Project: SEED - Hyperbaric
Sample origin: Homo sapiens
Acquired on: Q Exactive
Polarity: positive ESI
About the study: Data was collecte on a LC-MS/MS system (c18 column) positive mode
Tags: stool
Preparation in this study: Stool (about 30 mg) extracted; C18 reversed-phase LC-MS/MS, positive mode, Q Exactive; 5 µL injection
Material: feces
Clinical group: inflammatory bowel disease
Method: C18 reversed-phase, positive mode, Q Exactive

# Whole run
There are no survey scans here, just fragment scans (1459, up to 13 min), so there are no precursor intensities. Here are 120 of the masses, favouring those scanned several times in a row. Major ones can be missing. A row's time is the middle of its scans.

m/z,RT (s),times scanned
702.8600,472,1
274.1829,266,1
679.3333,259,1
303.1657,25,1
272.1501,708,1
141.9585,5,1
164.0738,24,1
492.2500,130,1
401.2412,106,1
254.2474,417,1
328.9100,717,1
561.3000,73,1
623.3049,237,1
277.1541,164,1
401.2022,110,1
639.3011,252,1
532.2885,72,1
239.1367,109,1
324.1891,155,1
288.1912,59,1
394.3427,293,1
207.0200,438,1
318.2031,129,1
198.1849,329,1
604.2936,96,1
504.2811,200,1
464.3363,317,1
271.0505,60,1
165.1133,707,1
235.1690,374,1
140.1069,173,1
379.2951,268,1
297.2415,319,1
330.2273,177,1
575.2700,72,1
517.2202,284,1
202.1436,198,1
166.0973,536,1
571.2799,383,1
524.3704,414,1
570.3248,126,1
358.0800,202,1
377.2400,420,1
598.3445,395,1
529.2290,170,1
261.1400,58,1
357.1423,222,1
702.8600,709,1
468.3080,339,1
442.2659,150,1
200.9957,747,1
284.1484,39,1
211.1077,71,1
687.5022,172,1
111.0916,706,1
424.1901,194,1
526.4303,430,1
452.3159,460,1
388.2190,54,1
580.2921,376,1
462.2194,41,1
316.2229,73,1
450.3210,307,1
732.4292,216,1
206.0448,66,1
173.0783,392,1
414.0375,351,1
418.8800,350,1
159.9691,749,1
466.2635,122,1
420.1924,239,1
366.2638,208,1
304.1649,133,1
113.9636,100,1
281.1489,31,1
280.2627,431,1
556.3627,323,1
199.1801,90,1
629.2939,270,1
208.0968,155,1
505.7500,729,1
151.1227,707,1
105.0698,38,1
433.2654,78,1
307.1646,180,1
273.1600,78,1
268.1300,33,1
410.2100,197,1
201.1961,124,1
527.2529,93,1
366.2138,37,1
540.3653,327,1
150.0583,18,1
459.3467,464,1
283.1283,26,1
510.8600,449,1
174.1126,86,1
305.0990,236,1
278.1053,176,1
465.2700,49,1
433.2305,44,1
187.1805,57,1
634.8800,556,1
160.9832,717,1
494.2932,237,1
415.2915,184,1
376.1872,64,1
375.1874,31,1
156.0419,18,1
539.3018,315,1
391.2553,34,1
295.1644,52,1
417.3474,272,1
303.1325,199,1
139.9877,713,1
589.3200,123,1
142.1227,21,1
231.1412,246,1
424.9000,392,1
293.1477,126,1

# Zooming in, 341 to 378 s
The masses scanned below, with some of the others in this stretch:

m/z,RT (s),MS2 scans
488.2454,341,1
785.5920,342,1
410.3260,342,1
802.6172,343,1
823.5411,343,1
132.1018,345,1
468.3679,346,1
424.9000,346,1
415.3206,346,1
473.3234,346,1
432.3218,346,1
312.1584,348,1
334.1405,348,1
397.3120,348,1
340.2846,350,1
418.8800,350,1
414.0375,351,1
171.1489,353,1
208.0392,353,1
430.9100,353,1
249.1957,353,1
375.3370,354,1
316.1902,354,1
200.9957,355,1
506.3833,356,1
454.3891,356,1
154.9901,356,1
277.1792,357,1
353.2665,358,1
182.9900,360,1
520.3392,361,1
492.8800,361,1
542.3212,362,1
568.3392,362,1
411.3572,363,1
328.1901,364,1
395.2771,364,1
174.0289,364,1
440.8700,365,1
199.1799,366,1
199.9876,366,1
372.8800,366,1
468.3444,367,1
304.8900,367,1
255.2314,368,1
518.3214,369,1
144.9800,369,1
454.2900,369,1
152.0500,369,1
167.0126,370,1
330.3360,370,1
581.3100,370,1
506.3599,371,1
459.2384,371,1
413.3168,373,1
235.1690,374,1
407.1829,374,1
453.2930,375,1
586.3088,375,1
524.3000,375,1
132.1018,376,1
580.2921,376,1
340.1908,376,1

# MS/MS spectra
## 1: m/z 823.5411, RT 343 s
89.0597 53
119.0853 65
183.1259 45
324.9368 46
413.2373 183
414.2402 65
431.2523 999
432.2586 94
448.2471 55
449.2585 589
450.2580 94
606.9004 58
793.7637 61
Low-mass fragments fit 119.0853 C9H11+, 89.0597 C4H9O2+. Formula: undetermined. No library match.

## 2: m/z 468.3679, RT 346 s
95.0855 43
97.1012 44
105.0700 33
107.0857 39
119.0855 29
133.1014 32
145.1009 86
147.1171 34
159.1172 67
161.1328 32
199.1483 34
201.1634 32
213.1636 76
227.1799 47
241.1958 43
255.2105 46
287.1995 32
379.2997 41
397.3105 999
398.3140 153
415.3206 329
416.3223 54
Neutral formula C27H46O5 ([M+NH4]+); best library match trihydroxycholestanoic acid, SMILES CC(CCCC(C)C1CCC2C3C(O)CC4CC(O)CCC4(C)C3CC(O)C12C)C(=O)O.

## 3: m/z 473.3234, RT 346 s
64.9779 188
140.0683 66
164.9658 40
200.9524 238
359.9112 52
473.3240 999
Elutes with scan 2, and the two masses fit one molecule, C27H46O5, as [M+NH4]+ there and [M+Na]+ here. The ion is then C27H46NaO5+.

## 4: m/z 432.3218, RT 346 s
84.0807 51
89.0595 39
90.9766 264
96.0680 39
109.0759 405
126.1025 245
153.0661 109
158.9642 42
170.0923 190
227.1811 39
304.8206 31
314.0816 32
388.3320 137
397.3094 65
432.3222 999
Precursor loses CO2 to 388.3320. Best ion formula, uncertain: C25H42N3O3+. (p = 0.56)

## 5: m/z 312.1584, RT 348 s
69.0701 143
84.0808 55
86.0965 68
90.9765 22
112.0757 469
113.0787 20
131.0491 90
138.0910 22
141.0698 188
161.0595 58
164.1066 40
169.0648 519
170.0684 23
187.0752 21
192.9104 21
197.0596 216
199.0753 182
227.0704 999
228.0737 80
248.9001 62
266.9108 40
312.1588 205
[M+H]+ of C19H21NO3, probably Piperettine, O=C(C=CC=CC=Cc1ccc2c(c1)OCO2)N1CCCCC1. (p = 0.72).
Ranked candidates for C19H21NO3 [M+H]+:
Piperettine, O=C(C=CC=CC=Cc1ccc2c(c1)OCO2)N1CCCCC1 (0.72)
something else (0.28)

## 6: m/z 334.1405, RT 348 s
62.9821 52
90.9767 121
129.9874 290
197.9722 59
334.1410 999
Elutes with scan 5, and together they fit one molecule, C19H21NO3, as [M+H]+ there and [M+Na]+ here. The ion is then C19H21NNaO3+.

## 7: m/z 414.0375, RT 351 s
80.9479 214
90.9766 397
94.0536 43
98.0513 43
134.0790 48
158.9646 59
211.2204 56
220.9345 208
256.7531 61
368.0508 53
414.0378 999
Likely inorganic or metal-containing ion. (p = 0.65)

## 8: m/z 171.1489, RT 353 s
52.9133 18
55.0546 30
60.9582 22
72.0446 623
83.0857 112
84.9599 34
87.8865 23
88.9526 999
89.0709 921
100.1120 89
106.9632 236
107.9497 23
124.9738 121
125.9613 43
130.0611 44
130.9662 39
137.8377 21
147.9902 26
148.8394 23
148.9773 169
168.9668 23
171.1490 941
Likely formula C9H18N2O ([M+H]+, ion C9H19N2O+). (p = 0.87).
Ranked candidates for C9H18N2O [M+H]+:
3-Cyclohexyl-1,1-dimethylurea, CN(C)C(=O)NC1CCCCC1 (0.32)
1-Cyclohexyl-3-ethylurea, CCNC(=O)NC1CCCCC1 (0.04)
something else (0.64)

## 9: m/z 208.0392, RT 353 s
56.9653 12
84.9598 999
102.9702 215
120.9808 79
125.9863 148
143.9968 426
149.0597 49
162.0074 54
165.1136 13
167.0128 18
Probably not a sample metabolite as such: calcium adduct ion, CaC7H10N3O2+. (p = 0.80)

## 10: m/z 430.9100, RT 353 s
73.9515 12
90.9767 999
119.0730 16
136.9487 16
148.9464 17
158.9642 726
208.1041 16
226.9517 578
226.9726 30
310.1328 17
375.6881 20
Likely salt cluster ion. (p = 0.80)

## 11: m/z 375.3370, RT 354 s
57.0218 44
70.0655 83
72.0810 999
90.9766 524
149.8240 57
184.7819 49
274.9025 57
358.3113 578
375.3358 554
Precursor loses NH3 to 358.3113. Likely formula C24H42N2O ([M+H]+, ion C24H43N2O+). (p = 0.73)

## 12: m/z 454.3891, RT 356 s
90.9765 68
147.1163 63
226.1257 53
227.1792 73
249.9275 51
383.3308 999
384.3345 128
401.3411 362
Likely formula C27H48O4 ([M+NH4]+, ion C27H52NO4+). (p = 0.96). Likely class: Steroids and steroid derivatives.
Ranked candidates for C27H48O4 [M+NH4]+:
5beta-cholestane-3alpha,7alpha,12alpha,26-tetrol, CC(CO)CCCC(C)C1CCC2C3C(O)CC4CC(O)CCC4(C)C3CC(O)C12C (0.25)
Cholestane-3,7,12,25-tetrol, CC(CCCC(C)(C)O)C1CCC2C3C(O)CC4CC(O)CCC4(C)C3CC(O)C12C (0.13)
5beta-cholestane-3alpha,7alpha,12alpha,24-tetrol, CC(C)C(O)CCC(C)C1CCC2C3C(O)CC4CC(O)CCC4(C)C3CC(O)C12C (0.04)
5beta-Cholestane-3alpha,7alpha,12alpha,23-tetrol, CC(C)CC(O)CC(C)C1CCC2C3C(O)CC4CC(O)CCC4(C)C3CC(O)C12C (0.04)
something else (0.54)

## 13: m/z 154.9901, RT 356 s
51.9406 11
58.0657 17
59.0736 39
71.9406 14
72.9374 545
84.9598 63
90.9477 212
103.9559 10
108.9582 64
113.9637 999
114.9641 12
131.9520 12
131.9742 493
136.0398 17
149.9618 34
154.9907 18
Likely inorganic or metal-containing ion. (p = 0.80)

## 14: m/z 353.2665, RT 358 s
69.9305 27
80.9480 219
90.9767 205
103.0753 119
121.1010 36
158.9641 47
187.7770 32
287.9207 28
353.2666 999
Low-mass fragments fit 121.1010 C9H13+, 103.0753 C5H11O2+. Formula: undetermined. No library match.

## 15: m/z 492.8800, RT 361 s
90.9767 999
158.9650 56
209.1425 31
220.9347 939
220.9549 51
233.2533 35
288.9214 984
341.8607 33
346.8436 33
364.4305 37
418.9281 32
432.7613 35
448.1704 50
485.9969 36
Likely inorganic or metal-containing ion. (p = 0.80)

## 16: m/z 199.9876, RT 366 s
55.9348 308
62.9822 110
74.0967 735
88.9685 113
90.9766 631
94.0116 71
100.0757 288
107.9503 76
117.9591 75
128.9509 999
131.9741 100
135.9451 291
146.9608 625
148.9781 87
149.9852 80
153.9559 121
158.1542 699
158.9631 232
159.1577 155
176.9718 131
Likely inorganic or metal-containing ion. (p = 0.80)

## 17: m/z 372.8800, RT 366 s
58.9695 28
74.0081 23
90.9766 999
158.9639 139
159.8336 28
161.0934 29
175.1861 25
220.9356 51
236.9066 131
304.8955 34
Likely inorganic or metal-containing ion. (p = 0.80)

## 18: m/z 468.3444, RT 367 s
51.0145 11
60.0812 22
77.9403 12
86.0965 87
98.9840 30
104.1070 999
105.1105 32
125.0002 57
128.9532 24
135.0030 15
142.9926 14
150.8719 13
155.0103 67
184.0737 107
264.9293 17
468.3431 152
Probably LPC O-15:0, C23H50NO6P, as [M+H]+. (p = 0.72)

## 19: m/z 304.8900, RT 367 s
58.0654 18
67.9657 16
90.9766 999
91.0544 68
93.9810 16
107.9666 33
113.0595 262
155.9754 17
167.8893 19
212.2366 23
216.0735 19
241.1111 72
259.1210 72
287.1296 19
Likely inorganic or metal-containing ion. (p = 0.80)

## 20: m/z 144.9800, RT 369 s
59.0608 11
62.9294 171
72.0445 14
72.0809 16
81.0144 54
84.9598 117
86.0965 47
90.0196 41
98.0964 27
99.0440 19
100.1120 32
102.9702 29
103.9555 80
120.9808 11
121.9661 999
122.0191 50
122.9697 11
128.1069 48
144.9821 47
Likely inorganic or metal-containing ion. (p = 0.80)

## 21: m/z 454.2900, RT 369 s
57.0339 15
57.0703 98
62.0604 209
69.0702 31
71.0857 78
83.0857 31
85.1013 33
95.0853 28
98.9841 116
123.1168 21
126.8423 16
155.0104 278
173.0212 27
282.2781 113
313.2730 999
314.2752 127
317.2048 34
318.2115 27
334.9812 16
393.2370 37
A weak lead: LPE 16:0, C21H44NO7P, [M+H]+. (p = 0.64)

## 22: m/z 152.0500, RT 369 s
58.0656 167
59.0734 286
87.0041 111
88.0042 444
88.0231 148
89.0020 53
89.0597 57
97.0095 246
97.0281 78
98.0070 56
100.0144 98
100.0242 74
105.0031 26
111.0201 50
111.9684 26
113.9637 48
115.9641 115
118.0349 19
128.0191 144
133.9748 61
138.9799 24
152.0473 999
Low-mass fragments fit 89.0597 C4H9O2+, 58.0656 C3H8N+. Formula: undetermined. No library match.

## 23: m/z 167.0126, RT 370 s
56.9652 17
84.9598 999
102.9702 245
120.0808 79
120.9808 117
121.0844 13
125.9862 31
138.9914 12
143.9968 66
Likely inorganic or metal-containing ion. (p = 0.80)

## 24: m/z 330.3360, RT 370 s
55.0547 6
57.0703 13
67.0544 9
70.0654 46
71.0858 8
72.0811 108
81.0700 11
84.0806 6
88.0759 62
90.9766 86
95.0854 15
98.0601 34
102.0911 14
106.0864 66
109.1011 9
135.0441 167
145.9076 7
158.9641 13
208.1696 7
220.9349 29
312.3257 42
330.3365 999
Precursor loses H2O to 312.3257. Ion formula C20H44NO2+; adduct and structure open. (p = 0.98)

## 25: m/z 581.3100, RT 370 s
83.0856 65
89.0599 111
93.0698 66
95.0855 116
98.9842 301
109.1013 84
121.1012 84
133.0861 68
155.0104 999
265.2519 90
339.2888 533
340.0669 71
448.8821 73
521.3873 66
A weak lead: LPI 18:1, C27H51O12P, [M+H-H2O]+. (p = 0.53)

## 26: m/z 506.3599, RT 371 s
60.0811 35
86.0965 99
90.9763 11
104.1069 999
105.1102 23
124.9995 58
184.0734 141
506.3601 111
Probably LPC O-18:2, C26H52NO6P, as [M+H]+. (p = 0.78)

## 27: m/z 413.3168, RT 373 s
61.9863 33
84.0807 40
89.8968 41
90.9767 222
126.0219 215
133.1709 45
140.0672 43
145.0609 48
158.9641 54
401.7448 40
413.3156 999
Low-mass fragments fit 145.0609 C5H9N2O3+, 84.0807 C5H10N+. Commonly read as 84.0807 (lysine or pipecolate immonium), though other structures fit. Formula: undetermined. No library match.

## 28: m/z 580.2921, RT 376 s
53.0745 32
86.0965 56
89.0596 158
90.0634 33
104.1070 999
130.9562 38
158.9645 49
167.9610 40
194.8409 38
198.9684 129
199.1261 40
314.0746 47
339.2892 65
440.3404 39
Low-mass fragments fit 104.1070 C5H14NO+, 89.0596 C4H9O2+, 86.0965 C5H12N+. Commonly read as 104.1070 (choline), 89.0596 (polyethylene glycol unit), though other structures fit. Formula: undetermined. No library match.

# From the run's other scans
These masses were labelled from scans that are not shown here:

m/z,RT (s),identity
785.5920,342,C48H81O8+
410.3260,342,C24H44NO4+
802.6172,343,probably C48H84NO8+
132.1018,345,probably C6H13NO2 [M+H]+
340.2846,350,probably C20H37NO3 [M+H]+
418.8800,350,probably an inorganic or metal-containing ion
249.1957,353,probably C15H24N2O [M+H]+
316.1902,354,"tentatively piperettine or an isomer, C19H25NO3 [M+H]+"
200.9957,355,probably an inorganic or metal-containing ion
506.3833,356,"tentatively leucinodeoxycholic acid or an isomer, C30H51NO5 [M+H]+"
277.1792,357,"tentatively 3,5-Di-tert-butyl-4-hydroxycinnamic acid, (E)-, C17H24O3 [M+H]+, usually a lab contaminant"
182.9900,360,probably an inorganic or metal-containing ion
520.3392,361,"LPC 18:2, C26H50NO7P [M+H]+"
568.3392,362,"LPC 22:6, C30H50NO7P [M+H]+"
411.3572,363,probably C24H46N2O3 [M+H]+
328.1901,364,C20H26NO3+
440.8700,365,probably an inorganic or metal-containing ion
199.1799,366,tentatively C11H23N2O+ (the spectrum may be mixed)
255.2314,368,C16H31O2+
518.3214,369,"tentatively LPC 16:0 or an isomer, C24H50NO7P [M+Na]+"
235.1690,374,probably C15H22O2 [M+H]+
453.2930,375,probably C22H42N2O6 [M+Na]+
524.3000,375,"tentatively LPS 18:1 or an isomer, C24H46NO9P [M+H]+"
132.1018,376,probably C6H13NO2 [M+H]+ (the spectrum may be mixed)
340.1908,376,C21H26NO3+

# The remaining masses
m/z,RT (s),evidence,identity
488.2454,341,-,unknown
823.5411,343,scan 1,unknown
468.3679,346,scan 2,"putatively trihydroxycholestanoic acid, C27H46O5 [M+NH4]+"
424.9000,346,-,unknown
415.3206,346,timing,probably [M+H-2H2O]+ of the molecule that gives 468.3679 (putatively trihydroxycholestanoic acid)
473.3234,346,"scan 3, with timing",probably [M+Na]+ of the molecule that gives 468.3679 (putatively trihydroxycholestanoic acid)
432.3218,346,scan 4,tentatively C25H42N3O3+
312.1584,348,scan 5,"likely Piperettine, C19H21NO3 [M+H]+"
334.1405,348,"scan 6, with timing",probably [M+Na]+ of the molecule that gives 312.1584 (likely Piperettine)
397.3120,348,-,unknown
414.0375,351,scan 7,probably an inorganic or metal-containing ion
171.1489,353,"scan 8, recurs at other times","probably C9H18N2O [M+H]+ (perhaps background, or a peak's tail)"
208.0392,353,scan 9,probably a calcium adduct ion
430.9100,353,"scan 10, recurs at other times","probably a salt cluster ion (perhaps background, or a peak's tail)"
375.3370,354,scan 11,probably C24H42N2O [M+H]+
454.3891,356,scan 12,probably C27H48O4 [M+NH4]+
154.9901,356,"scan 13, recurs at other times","probably an inorganic or metal-containing ion (perhaps background, or a peak's tail)"
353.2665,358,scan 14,unknown
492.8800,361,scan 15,probably an inorganic or metal-containing ion
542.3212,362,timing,probably [M+Na]+ of the molecule that gives 520.3392 (LPC 18:2)
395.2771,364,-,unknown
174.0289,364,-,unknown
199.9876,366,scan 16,probably an inorganic or metal-containing ion
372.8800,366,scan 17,probably an inorganic or metal-containing ion
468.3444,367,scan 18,"likely LPC O-15:0, C23H50NO6P [M+H]+"
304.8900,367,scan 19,probably an inorganic or metal-containing ion
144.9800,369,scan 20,probably an inorganic or metal-containing ion
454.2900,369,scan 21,"tentatively LPE 16:0, C21H44NO7P [M+H]+"
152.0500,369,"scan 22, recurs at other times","unknown (perhaps background, or a peak's tail)"
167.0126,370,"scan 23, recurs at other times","probably an inorganic or metal-containing ion (perhaps background, or a peak's tail)"
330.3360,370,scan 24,C20H44NO2+
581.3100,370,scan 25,"tentatively LPI 18:1, C27H51O12P [M+H-H2O]+"
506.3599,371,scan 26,"likely LPC O-18:2, C26H52NO6P [M+H]+"
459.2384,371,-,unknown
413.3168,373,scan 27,unknown
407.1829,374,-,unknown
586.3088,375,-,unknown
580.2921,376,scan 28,unknown

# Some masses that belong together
- At 346 s, 3 masses probably come from one molecule, putatively trihydroxycholestanoic acid (C27H46O5): 468.3679 [M+NH4]+, 473.3234 [M+Na]+ and 415.3206 [M+H-2H2O]+.
- At 348 s, 2 masses probably come from one molecule, likely Piperettine (C19H21NO3): 312.1584 [M+H]+ and 334.1405 [M+Na]+.
- At 361 s, 2 masses probably come from one molecule, LPC 18:2 (C26H50NO7P): 520.3392 [M+H]+ and 542.3212 [M+Na]+.